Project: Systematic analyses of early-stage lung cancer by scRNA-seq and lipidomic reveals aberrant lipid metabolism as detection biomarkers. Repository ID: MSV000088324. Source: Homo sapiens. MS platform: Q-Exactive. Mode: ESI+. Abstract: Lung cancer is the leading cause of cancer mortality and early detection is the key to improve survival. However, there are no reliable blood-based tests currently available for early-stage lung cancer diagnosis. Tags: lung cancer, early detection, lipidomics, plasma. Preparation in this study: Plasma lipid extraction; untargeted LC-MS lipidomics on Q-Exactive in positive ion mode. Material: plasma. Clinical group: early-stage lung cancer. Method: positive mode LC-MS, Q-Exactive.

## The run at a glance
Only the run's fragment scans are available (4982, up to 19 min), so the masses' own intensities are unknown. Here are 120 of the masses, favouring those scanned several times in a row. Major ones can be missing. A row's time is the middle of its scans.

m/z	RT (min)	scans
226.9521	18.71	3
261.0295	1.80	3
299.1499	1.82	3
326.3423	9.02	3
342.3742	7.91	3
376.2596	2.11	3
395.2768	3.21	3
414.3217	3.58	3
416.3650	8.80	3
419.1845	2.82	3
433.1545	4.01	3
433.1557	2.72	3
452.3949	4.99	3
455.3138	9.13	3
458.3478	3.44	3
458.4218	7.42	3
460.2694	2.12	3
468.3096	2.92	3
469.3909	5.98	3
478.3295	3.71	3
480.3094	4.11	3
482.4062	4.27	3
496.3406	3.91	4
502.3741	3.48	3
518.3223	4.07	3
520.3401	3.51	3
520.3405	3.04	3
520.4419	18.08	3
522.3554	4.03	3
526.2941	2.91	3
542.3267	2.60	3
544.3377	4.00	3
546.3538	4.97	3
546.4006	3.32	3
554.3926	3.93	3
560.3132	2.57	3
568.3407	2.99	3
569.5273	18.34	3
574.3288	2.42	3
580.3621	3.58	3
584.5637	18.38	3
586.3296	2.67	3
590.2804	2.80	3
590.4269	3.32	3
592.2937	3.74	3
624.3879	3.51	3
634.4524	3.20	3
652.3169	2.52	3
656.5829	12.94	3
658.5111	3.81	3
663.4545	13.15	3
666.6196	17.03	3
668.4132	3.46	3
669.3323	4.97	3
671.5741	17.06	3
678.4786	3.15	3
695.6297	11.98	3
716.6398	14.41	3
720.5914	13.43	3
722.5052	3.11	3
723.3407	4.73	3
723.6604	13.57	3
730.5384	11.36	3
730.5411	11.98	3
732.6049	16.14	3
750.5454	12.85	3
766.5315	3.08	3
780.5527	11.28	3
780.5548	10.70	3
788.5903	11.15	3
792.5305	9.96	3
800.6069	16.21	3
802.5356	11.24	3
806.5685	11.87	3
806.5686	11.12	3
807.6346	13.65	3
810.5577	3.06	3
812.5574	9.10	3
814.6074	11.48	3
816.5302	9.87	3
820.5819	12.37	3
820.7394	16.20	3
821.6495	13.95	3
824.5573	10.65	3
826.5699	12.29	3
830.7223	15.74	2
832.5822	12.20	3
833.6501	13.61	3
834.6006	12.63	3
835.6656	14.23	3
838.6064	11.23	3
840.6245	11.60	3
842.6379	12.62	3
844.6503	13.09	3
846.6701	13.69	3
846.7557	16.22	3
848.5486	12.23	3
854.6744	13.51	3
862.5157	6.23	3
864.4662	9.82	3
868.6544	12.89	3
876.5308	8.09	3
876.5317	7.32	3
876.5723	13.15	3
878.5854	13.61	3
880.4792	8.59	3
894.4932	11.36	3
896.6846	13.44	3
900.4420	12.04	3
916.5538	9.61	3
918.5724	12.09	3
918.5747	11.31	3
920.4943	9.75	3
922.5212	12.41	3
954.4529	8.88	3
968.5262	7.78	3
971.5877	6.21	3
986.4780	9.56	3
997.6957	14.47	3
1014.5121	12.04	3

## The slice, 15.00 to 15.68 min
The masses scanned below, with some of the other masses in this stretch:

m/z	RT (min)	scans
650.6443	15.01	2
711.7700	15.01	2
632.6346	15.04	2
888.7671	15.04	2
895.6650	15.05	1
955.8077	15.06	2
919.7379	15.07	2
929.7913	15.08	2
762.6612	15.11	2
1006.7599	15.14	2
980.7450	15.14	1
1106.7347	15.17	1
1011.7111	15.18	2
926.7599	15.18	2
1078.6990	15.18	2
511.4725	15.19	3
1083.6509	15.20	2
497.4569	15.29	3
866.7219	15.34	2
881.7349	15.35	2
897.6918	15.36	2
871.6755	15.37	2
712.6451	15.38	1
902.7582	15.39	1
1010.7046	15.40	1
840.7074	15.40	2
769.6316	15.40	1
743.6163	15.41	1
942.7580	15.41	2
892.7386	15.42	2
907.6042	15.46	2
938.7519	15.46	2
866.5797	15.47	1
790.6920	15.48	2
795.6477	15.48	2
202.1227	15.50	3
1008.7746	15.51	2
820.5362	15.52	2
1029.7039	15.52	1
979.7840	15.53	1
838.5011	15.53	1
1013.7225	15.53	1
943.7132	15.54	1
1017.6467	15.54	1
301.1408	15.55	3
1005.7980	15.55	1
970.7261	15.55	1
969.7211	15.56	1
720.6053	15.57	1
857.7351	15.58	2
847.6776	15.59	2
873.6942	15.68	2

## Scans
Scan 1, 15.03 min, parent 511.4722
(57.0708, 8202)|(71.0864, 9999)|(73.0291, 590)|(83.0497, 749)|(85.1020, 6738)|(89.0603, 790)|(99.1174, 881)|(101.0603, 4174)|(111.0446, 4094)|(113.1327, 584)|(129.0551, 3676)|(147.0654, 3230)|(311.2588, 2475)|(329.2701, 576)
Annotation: Composition C32H63O4+; not identified further. Estimated probability 0.99.
Assigned peaks: 57.0708 C4H9+ | 71.0864 C5H11+ | 73.0291 C3H5O2+ | 83.0497 C5H7O+ | 85.1020 C6H13+ | 99.1174 C7H15+ | 101.0603 C5H9O2+ | 111.0446 C6H7O2+ | 113.1327 C8H17+ | 129.0551 C6H9O3+ | 147.0654 C6H11O4+ | 311.2588 C19H35O3+ | 329.2701 C19H37O4+

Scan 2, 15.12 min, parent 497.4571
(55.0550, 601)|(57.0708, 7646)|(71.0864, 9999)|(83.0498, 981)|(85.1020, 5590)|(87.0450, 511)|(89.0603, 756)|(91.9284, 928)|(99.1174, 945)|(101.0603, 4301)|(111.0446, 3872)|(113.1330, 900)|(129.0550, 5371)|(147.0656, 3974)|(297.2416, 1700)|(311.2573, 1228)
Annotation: Composition C31H61O4+; not identified further. Estimated probability 0.98. Class: Fatty Acyls.
Assigned peaks: 55.0550 C4H7+ | 57.0708 C4H9+ | 71.0864 C5H11+ | 83.0498 C5H7O+ | 85.1020 C6H13+ | 87.0450 C4H7O2+ | 99.1174 C7H15+ | 101.0603 C5H9O2+ | 111.0446 C6H7O2+ | 113.1330 C8H17+ | 129.0550 C6H9O3+ | 147.0656 C6H11O4+

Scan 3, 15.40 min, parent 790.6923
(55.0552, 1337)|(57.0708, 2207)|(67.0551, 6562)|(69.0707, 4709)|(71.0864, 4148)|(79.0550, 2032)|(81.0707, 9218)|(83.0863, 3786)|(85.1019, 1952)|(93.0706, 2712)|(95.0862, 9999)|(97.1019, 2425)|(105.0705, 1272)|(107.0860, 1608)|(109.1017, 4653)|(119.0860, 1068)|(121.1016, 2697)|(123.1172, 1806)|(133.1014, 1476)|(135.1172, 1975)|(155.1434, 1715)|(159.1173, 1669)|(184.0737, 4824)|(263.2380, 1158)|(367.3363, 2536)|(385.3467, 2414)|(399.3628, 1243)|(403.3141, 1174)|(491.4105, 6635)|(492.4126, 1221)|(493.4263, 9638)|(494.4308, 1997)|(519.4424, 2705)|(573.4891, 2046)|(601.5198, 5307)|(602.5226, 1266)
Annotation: [M+NH4]+ of TG 46:3, C49H88O6 (rule-based lipid annotation). Only the total of carbons and double bonds is known.
Assigned peaks: 55.0552 C4H7+ | 57.0708 C4H9+ | 67.0551 C5H7+ | 69.0707 C5H9+ | 71.0864 C5H11+ | 79.0550 C6H7+ | 81.0707 C6H9+ | 83.0863 C6H11+ | 85.1019 C6H13+ | 93.0706 C7H9+ | 95.0862 C7H11+ | 97.1019 C7H13+ | 105.0705 C8H9+ | 107.0860 C8H11+ | 109.1017 C8H13+ | 119.0860 C9H11+ | 121.1016 C9H13+ | 123.1172 C9H15+ | 133.1014 C10H13+ | 135.1172 C10H15+ | 155.1434 C10H19O+ | 159.1173 C12H15+ | 263.2380 C18H31O+ | 367.3363 C27H43+ | 385.3467 C27H45O+ | 399.3628 C28H47O+ | 491.4105 C31H55O4+ | 493.4263 C31H57O4+ | 519.4424 C33H59O4+ | 573.4891 C37H65O4+ | 601.5198 C39H69O4+

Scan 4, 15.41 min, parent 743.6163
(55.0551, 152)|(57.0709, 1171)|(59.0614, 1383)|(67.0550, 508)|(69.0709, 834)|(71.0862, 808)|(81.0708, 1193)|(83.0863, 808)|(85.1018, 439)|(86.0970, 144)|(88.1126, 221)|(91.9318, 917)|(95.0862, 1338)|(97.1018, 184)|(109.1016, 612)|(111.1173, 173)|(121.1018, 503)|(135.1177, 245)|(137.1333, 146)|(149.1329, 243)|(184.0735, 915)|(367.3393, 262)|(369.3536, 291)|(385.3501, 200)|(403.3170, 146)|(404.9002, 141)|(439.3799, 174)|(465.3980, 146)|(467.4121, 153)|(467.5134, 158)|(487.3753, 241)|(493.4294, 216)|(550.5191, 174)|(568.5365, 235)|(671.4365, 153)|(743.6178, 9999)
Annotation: Small ions: 149.1329 C11H17+, 137.1333 C10H17+, 135.1177 C10H15+, 121.1018 C9H13+, 111.1173 C8H15+, 109.1016 C8H13+, 97.1018 C7H13+, 95.0862 C7H11+, 88.1126 C5H14N+, 86.0970 C5H12N+, 85.1018 C6H13+, 83.0863 C6H11+, 81.0708 C6H9+, 71.0862 C5H11+, 69.0709 C5H9+, 67.0550 C5H7+, 59.0614 C2H7N2+, 57.0709 C4H9+, 55.0551 C4H7+. Formula candidates: C42H83N2O8+, score 0.15.

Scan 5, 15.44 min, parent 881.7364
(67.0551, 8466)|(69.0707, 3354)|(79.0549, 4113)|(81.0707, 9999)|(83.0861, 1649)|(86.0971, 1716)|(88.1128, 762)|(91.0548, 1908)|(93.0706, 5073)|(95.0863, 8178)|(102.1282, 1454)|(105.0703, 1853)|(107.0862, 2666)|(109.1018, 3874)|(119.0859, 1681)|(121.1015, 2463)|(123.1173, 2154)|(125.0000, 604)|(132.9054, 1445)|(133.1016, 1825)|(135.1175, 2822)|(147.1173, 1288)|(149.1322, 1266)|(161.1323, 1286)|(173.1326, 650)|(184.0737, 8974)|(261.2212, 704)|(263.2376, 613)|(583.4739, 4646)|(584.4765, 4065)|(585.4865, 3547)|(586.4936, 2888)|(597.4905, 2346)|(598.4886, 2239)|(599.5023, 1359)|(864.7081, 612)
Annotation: Small ions: 147.1173 C11H15+, 135.1175 C10H15+, 133.1016 C10H13+, 123.1173 C9H15+, 121.1015 C9H13+, 119.0859 C9H11+, 109.1018 C8H13+, 107.0862 C8H11+, 105.0703 C8H9+, 102.1282 C6H16N+, 95.0863 C7H11+, 93.0706 C7H9+, 91.0548 C7H7+, 88.1128 C5H14N+, 86.0971 C5H12N+, 83.0861 C6H11+, 81.0707 C6H9+, 79.0549 C6H7+, 69.0707 C5H9+, 67.0551 C5H7+. Often a marker: 91.0548 (benzyl or tropylium); isomers are possible.

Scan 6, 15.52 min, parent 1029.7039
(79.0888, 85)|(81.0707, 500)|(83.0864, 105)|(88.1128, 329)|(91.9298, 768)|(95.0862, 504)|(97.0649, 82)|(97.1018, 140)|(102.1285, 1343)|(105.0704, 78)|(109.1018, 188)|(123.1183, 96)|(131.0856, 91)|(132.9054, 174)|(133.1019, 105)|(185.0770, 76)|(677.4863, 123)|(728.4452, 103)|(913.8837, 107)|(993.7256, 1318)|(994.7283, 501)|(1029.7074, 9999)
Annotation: Small ions: 133.1019 C10H13+, 123.1183 C9H15+, 109.1018 C8H13+, 105.0704 C8H9+, 102.1285 C6H16N+, 97.1018 C7H13+, 95.0862 C7H11+, 88.1128 C5H14N+, 83.0864 C6H11+, 81.0707 C6H9+.

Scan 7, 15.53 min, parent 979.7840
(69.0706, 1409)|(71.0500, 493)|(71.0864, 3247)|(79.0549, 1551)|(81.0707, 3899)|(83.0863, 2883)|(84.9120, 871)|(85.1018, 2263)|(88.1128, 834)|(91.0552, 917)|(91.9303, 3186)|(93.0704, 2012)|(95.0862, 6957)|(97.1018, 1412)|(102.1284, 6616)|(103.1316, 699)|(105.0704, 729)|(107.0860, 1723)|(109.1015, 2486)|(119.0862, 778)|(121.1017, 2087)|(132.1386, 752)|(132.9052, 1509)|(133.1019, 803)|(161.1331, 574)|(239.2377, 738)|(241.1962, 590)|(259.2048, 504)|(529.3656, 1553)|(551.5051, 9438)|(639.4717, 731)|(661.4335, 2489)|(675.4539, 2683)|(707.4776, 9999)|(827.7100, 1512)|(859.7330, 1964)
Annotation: Small ions: 161.1331 C12H17+, 133.1019 C10H13+, 132.1386 C7H18NO+, 121.1017 C9H13+, 119.0862 C9H11+, 109.1015 C8H13+, 107.0860 C8H11+, 105.0704 C8H9+, 102.1284 C6H16N+, 97.1018 C7H13+, 95.0862 C7H11+, 93.0704 C7H9+, 91.0552 C7H7+, 88.1128 C5H14N+, 85.1018 C6H13+, 83.0863 C6H11+, 81.0707 C6H9+, 79.0549 C6H7+, 71.0864 C5H11+, 69.0706 C5H9+.

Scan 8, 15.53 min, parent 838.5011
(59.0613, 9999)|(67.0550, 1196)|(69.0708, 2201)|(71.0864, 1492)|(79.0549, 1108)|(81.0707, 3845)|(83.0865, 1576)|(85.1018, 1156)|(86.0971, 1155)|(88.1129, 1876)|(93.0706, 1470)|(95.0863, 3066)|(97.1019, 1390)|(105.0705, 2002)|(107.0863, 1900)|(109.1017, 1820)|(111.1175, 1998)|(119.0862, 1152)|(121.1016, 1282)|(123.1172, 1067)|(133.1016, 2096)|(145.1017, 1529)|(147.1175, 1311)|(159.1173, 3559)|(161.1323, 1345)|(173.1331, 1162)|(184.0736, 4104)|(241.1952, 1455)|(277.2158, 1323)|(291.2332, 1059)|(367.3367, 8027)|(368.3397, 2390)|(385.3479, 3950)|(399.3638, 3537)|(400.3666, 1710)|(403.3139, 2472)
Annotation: Small ions: 173.1331 C13H17+, 159.1173 C12H15+, 147.1175 C11H15+, 145.1017 C11H13+, 133.1016 C10H13+, 123.1172 C9H15+, 121.1016 C9H13+, 119.0862 C9H11+, 111.1175 C8H15+, 109.1017 C8H13+, 107.0863 C8H11+, 105.0705 C8H9+, 97.1019 C7H13+, 95.0863 C7H11+, 93.0706 C7H9+, 88.1129 C5H14N+, 86.0971 C5H12N+, 85.1018 C6H13+, 83.0865 C6H11+, 81.0707 C6H9+, 79.0549 C6H7+, 71.0864 C5H11+, 69.0708 C5H9+, 67.0550 C5H7+, 59.0613 C2H7N2+.

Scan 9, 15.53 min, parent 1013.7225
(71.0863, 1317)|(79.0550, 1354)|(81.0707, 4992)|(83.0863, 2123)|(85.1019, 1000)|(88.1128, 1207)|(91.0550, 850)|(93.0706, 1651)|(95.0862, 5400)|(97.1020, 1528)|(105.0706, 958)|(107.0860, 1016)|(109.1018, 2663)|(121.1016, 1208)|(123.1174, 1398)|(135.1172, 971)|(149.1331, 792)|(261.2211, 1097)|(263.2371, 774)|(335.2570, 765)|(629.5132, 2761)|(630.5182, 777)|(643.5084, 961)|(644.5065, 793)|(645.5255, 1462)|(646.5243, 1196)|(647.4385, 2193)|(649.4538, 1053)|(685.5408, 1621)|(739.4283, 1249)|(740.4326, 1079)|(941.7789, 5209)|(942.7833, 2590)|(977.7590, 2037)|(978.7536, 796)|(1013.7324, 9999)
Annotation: Small ions: 149.1331 C11H17+, 135.1172 C10H15+, 123.1174 C9H15+, 121.1016 C9H13+, 109.1018 C8H13+, 107.0860 C8H11+, 105.0706 C8H9+, 97.1020 C7H13+, 95.0862 C7H11+, 93.0706 C7H9+, 91.0550 C7H7+, 88.1128 C5H14N+, 85.1019 C6H13+, 83.0863 C6H11+, 81.0707 C6H9+, 79.0550 C6H7+, 71.0863 C5H11+. Often a marker: 91.0550 (benzyl or tropylium); isomers are possible.

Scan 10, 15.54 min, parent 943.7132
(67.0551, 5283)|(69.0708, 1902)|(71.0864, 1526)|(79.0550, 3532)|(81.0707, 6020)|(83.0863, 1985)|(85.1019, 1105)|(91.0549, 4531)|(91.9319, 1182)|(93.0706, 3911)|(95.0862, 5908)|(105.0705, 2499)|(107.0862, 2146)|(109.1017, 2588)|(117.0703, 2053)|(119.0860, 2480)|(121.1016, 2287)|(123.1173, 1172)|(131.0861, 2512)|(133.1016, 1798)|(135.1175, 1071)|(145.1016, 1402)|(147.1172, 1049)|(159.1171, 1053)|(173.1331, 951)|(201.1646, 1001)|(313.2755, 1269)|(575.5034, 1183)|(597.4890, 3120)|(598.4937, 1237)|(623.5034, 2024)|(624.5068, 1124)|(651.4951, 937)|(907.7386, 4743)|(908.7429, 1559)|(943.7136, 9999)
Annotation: Precursor loses HCl to 907.7386. Small ions: 147.1172 C11H15+, 145.1016 C11H13+, 135.1175 C10H15+, 133.1016 C10H13+, 131.0861 C10H11+, 123.1173 C9H15+, 121.1016 C9H13+, 119.0860 C9H11+, 117.0703 C9H9+, 109.1017 C8H13+, 107.0862 C8H11+, 105.0705 C8H9+, 95.0862 C7H11+, 93.0706 C7H9+, 91.0549 C7H7+, 85.1019 C6H13+, 83.0863 C6H11+, 81.0707 C6H9+, 79.0550 C6H7+, 71.0864 C5H11+, 69.0708 C5H9+, 67.0551 C5H7+. Often a marker: 91.0549 (benzyl or tropylium); isomers are possible.

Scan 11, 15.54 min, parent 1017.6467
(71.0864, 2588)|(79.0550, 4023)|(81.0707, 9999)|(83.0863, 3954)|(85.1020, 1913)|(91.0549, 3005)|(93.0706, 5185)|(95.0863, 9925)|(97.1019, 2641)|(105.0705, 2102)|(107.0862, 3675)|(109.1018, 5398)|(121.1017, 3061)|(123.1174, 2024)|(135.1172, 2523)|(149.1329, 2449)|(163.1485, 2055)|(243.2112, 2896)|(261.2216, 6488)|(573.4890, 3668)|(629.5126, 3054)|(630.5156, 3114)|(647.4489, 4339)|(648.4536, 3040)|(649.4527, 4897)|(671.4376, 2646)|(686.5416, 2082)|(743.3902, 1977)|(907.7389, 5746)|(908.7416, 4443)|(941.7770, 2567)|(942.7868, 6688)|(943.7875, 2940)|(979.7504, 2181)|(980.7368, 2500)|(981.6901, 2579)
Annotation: Small ions: 149.1329 C11H17+, 135.1172 C10H15+, 123.1174 C9H15+, 121.1017 C9H13+, 109.1018 C8H13+, 107.0862 C8H11+, 105.0705 C8H9+, 97.1019 C7H13+, 95.0863 C7H11+, 93.0706 C7H9+, 91.0549 C7H7+, 85.1020 C6H13+, 83.0863 C6H11+, 81.0707 C6H9+, 79.0550 C6H7+, 71.0864 C5H11+. Often a marker: 91.0549 (benzyl or tropylium); isomers are possible.

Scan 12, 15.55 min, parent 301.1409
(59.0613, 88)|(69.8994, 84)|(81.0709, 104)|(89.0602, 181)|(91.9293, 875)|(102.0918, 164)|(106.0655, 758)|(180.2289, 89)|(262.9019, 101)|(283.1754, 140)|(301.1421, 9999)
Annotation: Best ion formula, uncertain: C16H22NaO4+. A better scan would help confirm this.

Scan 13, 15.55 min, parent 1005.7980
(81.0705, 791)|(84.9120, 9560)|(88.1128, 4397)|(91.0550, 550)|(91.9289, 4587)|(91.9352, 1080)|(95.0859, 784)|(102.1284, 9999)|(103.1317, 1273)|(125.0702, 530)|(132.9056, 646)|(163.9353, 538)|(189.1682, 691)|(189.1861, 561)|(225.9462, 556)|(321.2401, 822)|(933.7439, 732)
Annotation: Small ions: 102.1284 C6H16N+, 95.0859 C7H11+, 91.0550 C7H7+, 88.1128 C5H14N+, 81.0705 C6H9+.

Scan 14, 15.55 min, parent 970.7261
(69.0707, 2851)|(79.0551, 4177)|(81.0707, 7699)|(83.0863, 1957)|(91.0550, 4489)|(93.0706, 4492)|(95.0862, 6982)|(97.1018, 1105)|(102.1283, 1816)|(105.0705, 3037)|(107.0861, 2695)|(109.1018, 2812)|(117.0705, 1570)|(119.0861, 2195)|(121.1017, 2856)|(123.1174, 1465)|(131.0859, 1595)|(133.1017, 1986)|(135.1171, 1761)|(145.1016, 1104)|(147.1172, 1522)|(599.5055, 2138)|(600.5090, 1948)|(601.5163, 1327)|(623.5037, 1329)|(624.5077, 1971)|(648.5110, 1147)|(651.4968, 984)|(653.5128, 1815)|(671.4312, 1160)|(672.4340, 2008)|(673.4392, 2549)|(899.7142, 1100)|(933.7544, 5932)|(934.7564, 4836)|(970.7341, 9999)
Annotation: Precursor loses HCl to 934.7564. Small ions: 147.1172 C11H15+, 145.1016 C11H13+, 135.1171 C10H15+, 133.1017 C10H13+, 131.0859 C10H11+, 123.1174 C9H15+, 121.1017 C9H13+, 119.0861 C9H11+, 117.0705 C9H9+, 109.1018 C8H13+, 107.0861 C8H11+, 105.0705 C8H9+, 102.1283 C6H16N+, 97.1018 C7H13+, 95.0862 C7H11+, 93.0706 C7H9+, 91.0550 C7H7+, 83.0863 C6H11+, 81.0707 C6H9+, 79.0551 C6H7+, 69.0707 C5H9+. Often a marker: 91.0550 (benzyl or tropylium); isomers are possible.

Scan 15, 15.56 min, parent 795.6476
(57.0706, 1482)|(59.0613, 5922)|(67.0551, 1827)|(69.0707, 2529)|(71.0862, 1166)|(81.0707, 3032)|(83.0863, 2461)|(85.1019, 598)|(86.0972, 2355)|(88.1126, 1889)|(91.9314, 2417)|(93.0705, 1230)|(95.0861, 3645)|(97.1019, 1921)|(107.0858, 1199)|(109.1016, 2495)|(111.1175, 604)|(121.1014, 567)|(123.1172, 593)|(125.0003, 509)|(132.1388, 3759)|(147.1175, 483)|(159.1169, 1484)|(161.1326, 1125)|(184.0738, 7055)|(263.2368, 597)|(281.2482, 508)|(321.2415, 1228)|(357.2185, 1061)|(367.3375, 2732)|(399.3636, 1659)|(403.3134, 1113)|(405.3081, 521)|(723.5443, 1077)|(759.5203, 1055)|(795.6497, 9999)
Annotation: Comes out with scan 3, and together they fit one molecule, C49H88O6, as [M+NH4]+ there and [M+Na]+ here. Without that clue: Small ions: 147.1175 C11H15+, 132.1388 C7H18NO+, 123.1172 C9H15+, 121.1014 C9H13+, 111.1175 C8H15+, 109.1016 C8H13+, 107.0858 C8H11+, 97.1019 C7H13+, 95.0861 C7H11+, 93.0705 C7H9+, 88.1126 C5H14N+, 86.0972 C5H12N+, 85.1019 C6H13+, 83.0863 C6H11+, 81.0707 C6H9+, 71.0862 C5H11+, 69.0707 C5H9+, 67.0551 C5H7+, 59.0613 C2H7N2+, 57.0706 C4H9+.

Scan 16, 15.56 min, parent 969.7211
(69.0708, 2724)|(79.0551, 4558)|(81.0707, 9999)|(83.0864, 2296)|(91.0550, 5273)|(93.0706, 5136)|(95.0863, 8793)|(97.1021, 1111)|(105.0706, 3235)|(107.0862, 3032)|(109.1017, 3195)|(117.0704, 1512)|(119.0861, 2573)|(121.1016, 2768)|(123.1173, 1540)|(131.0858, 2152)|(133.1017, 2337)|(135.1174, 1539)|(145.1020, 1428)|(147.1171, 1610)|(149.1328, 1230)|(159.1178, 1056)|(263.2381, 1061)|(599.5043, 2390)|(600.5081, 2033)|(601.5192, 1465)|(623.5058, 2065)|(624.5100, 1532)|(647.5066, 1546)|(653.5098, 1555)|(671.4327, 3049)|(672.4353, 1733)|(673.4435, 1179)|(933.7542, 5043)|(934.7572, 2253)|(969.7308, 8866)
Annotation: Precursor loses HCl to 933.7542. Small ions: 159.1178 C12H15+, 149.1328 C11H17+, 147.1171 C11H15+, 145.1020 C11H13+, 135.1174 C10H15+, 133.1017 C10H13+, 131.0858 C10H11+, 123.1173 C9H15+, 121.1016 C9H13+, 119.0861 C9H11+, 117.0704 C9H9+, 109.1017 C8H13+, 107.0862 C8H11+, 105.0706 C8H9+, 97.1021 C7H13+, 95.0863 C7H11+, 93.0706 C7H9+, 91.0550 C7H7+, 83.0864 C6H11+, 81.0707 C6H9+, 79.0551 C6H7+, 69.0708 C5H9+. Often a marker: 91.0550 (benzyl or tropylium); isomers are possible.

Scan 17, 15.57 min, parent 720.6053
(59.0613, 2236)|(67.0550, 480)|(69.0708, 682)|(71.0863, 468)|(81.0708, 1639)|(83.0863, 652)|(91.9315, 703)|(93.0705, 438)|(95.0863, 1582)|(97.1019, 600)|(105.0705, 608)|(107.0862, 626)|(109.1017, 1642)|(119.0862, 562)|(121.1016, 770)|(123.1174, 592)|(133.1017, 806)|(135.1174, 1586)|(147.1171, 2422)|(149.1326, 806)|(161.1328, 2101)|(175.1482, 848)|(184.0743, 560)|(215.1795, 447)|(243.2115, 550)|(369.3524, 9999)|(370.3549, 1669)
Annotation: Small ions: 135.1174 C10H15+, 133.1017 C10H13+, 123.1174 C9H15+, 121.1016 C9H13+, 119.0862 C9H11+, 109.1017 C8H13+, 107.0862 C8H11+, 105.0705 C8H9+, 97.1019 C7H13+, 95.0863 C7H11+, 83.0863 C6H11+, 81.0708 C6H9+, 69.0708 C5H9+, 59.0613 C2H7N2+.

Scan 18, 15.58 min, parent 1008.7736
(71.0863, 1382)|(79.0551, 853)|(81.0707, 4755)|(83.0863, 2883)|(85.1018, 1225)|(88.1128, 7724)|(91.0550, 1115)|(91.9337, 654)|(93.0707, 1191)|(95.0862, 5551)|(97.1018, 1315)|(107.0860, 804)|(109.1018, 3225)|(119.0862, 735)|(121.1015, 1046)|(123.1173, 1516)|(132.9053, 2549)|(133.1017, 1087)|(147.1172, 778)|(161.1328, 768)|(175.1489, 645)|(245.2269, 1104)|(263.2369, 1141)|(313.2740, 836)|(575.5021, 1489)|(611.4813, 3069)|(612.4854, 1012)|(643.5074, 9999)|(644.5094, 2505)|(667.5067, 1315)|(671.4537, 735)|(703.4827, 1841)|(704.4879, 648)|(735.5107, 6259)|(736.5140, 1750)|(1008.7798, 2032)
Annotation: Small ions: 147.1172 C11H15+, 133.1017 C10H13+, 123.1173 C9H15+, 121.1015 C9H13+, 119.0862 C9H11+, 109.1018 C8H13+, 107.0860 C8H11+, 97.1018 C7H13+, 95.0862 C7H11+, 93.0707 C7H9+, 91.0550 C7H7+, 88.1128 C5H14N+, 85.1018 C6H13+, 83.0863 C6H11+, 81.0707 C6H9+, 79.0551 C6H7+, 71.0863 C5H11+.

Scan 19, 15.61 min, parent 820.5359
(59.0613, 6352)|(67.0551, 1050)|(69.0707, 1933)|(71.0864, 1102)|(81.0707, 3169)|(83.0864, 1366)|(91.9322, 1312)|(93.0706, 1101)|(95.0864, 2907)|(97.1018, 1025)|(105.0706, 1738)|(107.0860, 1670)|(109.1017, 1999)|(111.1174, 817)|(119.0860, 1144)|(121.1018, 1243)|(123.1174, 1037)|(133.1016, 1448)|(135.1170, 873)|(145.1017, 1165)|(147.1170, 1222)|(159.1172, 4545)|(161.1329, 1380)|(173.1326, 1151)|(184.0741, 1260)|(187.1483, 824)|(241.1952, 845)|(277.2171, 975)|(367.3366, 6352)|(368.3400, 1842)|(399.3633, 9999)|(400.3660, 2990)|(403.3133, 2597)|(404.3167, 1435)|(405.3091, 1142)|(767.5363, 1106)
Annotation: Small ions: 161.1329 C12H17+, 145.1017 C11H13+, 133.1016 C10H13+, 123.1174 C9H15+, 121.1018 C9H13+, 119.0860 C9H11+, 111.1174 C8H15+, 109.1017 C8H13+, 107.0860 C8H11+, 105.0706 C8H9+, 97.1018 C7H13+, 95.0864 C7H11+, 93.0706 C7H9+, 83.0864 C6H11+, 81.0707 C6H9+, 71.0864 C5H11+, 69.0707 C5H9+, 67.0551 C5H7+, 59.0613 C2H7N2+.

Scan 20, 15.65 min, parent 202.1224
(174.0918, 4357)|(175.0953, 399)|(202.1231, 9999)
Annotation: [M+H]+ of C13H15NO; best candidate, uncertain: 6-ethoxy-2,4-dimethylquinoline, CCOc1ccc2nc(C)cc(C)c2c1. Estimated probability 0.66.
Assigned peaks: 174.0918 C11H12NO+ (loss of C2H4) | 202.1231 C13H16NO+ precursor
Chance of each structure for C13H15NO [M+H]+: 6-ethoxy-2,4-dimethylquinoline, CCOc1ccc2nc(C)cc(C)c2c1: 66% | not listed: 34%

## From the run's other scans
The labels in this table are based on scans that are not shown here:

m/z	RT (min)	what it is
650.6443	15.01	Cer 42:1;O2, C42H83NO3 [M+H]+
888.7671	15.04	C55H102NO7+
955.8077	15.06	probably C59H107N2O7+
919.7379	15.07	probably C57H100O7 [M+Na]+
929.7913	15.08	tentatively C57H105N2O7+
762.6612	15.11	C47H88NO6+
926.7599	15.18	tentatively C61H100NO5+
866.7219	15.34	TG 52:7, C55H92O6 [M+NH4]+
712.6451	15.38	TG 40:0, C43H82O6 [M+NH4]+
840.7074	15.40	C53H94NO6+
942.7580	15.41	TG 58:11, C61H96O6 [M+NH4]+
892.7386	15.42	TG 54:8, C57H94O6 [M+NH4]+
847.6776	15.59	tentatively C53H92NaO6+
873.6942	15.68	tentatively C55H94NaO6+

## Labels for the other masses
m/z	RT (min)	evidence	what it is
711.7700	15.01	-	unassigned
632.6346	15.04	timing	probably [M+H-H2O]+ of the molecule that gives 650.6443 (Cer 42:1;O2)
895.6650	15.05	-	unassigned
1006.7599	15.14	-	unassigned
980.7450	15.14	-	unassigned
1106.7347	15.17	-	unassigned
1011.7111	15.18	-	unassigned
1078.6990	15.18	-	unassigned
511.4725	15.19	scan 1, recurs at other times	C32H63O4+ (perhaps background, or a peak's tail)
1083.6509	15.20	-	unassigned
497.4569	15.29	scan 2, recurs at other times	C31H61O4+ (perhaps background, or a peak's tail)
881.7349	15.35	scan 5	unassigned
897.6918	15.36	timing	probably [M+Na]+ of the molecule that gives 892.7386 (TG 54:8)
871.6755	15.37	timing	probably [M+Na]+ of the molecule that gives 866.7219 (TG 52:7)
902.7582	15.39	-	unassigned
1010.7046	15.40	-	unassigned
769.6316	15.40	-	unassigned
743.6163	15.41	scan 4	unassigned
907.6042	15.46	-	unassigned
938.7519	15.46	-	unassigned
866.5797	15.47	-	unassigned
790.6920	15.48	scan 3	TG 46:3, C49H88O6 [M+NH4]+
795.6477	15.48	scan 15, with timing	probably [M+Na]+ of the molecule that gives 790.6920 (TG 46:3)
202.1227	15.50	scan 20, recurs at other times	tentatively 6-ethoxy-2,4-dimethylquinoline, C13H15NO [M+H]+ (perhaps background, or a peak's tail)
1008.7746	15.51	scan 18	unassigned
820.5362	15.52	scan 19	unassigned
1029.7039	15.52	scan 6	unassigned
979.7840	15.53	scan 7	unassigned
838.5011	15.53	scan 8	unassigned
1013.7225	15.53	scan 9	unassigned
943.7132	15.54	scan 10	unassigned
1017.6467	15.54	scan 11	unassigned
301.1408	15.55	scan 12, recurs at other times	tentatively C16H22NaO4+ (perhaps background, or a peak's tail)
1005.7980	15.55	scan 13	unassigned
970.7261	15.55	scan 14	unassigned
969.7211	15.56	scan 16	unassigned
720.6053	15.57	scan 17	unassigned
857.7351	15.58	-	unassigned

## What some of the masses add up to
- At 15.01 min, 2 masses probably come from one molecule, Cer 42:1;O2 (C42H83NO3): 650.6443 [M+H]+ and 632.6346 [M+H-H2O]+.
- At 15.34 min, 2 masses probably come from one molecule, TG 52:7 (C55H92O6): 866.7219 [M+NH4]+ and 871.6755 [M+Na]+.
- At 15.42 min, 2 masses probably come from one molecule, TG 54:8 (C57H94O6): 892.7386 [M+NH4]+ and 897.6918 [M+Na]+.
- At 15.48 min, 2 masses probably come from one molecule, TG 46:3 (C49H88O6): 790.6920 [M+NH4]+ and 795.6477 [M+Na]+.